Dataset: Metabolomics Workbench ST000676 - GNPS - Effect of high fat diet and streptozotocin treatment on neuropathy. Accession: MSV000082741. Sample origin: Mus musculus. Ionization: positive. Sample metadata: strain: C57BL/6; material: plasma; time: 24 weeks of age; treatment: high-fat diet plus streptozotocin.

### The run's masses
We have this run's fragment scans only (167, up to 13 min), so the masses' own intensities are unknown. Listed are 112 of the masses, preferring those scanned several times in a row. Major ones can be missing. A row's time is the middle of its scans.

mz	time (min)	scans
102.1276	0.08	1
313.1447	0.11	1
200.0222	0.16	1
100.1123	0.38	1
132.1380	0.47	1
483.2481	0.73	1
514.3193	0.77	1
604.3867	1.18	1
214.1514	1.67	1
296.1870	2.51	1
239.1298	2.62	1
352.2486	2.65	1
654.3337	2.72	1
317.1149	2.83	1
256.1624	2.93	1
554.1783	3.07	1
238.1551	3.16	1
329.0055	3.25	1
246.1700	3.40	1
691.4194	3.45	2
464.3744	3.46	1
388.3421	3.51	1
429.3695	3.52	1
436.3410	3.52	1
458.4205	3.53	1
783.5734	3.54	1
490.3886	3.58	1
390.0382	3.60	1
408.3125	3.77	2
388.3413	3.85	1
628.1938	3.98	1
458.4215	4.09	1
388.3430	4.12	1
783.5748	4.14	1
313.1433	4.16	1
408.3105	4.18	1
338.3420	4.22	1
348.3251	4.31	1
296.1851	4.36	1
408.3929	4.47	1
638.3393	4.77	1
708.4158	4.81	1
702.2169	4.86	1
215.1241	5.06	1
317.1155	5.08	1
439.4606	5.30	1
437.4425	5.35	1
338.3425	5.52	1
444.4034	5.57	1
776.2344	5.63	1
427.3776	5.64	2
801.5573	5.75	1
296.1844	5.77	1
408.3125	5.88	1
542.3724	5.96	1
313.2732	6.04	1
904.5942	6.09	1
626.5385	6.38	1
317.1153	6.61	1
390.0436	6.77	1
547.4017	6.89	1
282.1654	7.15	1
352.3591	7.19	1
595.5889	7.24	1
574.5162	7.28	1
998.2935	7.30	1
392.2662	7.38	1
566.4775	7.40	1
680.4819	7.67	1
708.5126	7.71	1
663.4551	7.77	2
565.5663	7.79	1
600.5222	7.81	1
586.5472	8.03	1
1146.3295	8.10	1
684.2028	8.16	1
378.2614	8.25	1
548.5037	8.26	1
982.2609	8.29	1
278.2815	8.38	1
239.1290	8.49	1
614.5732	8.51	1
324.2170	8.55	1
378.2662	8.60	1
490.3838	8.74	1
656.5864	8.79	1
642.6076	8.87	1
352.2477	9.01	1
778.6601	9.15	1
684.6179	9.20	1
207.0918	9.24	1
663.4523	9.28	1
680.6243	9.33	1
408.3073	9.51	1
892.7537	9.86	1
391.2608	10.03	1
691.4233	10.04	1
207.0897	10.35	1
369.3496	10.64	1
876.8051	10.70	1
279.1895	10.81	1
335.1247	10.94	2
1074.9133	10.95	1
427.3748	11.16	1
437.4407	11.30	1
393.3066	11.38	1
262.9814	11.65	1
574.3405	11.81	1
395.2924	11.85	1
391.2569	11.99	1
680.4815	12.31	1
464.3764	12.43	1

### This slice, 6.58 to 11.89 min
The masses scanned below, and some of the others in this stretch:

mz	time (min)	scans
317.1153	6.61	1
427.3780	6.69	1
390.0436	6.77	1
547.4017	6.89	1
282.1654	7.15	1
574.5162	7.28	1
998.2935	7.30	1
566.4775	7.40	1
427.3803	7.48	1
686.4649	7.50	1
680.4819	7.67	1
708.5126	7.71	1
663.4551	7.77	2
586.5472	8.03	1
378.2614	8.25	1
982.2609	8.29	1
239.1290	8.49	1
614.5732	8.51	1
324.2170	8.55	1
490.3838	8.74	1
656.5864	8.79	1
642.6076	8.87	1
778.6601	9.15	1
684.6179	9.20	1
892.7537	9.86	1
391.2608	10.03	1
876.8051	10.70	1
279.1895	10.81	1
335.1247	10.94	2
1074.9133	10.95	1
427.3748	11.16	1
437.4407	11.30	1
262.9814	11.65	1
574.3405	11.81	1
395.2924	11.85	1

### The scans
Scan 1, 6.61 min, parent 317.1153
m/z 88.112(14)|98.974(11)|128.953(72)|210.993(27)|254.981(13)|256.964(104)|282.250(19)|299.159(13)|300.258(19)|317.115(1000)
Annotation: Small ions: 88.112 C5H14N+. No formula scored well. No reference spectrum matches.

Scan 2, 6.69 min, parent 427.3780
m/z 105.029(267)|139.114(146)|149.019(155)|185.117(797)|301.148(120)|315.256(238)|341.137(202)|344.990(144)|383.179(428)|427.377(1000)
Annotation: C26H51O4+; most likely C26H50O4 as [M+H]+. No structure assigned.

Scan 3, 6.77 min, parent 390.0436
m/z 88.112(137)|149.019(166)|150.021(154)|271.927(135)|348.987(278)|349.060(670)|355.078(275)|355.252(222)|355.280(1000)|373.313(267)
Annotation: Small ions: 88.112 C5H14N+. No formula scored well. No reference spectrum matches.

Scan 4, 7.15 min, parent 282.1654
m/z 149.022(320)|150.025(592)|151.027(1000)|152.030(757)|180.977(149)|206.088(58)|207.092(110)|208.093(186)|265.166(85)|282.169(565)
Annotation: Tentative formulas, best first: C14H24N3OS+, score 0.09. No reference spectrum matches.

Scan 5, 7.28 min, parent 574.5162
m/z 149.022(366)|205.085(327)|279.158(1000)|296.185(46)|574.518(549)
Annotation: Ion formula C35H69NNaO3+; adduct and structure open. Another ion of the same compound would help confirm this.

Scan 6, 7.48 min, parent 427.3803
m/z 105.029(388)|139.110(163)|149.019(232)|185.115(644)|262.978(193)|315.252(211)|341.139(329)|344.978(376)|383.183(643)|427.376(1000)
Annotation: Ion formula C26H51O4+; adduct and structure open.

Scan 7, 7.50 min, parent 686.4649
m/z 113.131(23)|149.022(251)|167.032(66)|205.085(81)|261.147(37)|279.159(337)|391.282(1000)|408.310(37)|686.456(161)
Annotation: Tentative composition C40H64NO8+. Another ion of the same compound would help confirm this.
Peak formulas, by exact mass:
  m/z 149.022 C8H5O3+
  m/z 167.032 C8H7O4+
  m/z 205.085 C12H13O3+
  m/z 279.159 C16H23O4+
  m/z 391.282 C24H39O4+
  m/z 686.456 precursor

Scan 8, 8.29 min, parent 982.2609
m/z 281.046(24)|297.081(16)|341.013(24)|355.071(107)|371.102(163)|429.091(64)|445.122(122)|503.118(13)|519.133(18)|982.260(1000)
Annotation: Likely siloxane background ion.

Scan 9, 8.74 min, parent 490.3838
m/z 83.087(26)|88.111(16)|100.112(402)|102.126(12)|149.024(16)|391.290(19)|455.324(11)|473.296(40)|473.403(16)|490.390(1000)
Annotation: C30H52NO4+; most likely C30H51NO4 as [M+H]+. No structure assigned. A better scan would help confirm this.
Peak formulas, by exact mass:
  m/z 83.087 C6H11+
  m/z 88.111 C5H14N+
  m/z 100.112 C6H14N+
  m/z 149.024 C8H5O3+
  m/z 490.390 precursor

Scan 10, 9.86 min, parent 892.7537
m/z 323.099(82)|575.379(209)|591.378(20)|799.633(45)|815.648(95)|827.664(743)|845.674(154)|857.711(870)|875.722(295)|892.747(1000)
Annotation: Mass differences fit NH3 to 875.722, H2O + NH3 to 857.711. No formula scored well. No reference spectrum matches.

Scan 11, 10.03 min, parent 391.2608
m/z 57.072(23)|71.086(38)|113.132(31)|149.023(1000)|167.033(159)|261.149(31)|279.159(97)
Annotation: Tentative formulas, best first: C22H35N2O4+, score 0.23. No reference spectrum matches.

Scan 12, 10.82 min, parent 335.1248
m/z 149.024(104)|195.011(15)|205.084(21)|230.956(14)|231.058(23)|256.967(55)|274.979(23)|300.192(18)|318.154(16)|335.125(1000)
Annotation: Ion formula C19H20NaO4+; adduct and structure open. Another ion of the same compound would help confirm this.

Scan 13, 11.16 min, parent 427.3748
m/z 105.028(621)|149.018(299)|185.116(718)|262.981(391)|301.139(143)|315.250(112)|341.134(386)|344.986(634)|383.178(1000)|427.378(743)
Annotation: Ion formula C26H51O4+; adduct and structure open.

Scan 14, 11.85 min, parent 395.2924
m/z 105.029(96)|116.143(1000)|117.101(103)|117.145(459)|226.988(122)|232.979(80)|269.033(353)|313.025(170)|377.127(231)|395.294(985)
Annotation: Small ions: 117.101 C5H13N2O+, 116.143 C7H18N+. No formula scored well. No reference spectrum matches.

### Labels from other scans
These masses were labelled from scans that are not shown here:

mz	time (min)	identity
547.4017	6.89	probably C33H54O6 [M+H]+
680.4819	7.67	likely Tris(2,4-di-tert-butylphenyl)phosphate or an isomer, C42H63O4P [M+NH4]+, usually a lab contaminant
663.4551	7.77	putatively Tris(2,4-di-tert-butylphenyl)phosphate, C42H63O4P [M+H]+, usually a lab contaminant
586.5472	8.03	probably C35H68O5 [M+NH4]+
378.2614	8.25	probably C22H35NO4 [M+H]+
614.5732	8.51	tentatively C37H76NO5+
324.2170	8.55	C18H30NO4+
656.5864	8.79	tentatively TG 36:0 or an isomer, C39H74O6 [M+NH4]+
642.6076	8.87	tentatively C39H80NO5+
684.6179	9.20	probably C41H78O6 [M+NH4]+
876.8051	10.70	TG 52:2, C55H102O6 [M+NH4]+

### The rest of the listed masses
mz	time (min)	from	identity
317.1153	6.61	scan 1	not assigned
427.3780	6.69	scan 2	probably C26H50O4 [M+H]+
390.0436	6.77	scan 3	not assigned
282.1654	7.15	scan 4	not assigned
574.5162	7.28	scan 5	probably C35H69NNaO3+
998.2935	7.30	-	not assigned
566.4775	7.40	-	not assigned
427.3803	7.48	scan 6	probably C26H51O4+
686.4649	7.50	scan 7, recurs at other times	tentatively C40H64NO8+ (perhaps background, or a peak's tail)
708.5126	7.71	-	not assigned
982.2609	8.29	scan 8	probably a siloxane background ion
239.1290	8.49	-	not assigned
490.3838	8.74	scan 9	probably C30H51NO4 [M+H]+
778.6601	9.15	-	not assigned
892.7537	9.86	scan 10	not assigned
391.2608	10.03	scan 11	not assigned
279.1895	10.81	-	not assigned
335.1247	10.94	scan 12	probably C19H20NaO4+
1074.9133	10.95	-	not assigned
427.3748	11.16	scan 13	probably C26H51O4+
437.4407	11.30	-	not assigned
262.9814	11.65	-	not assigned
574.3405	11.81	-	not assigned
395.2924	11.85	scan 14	not assigned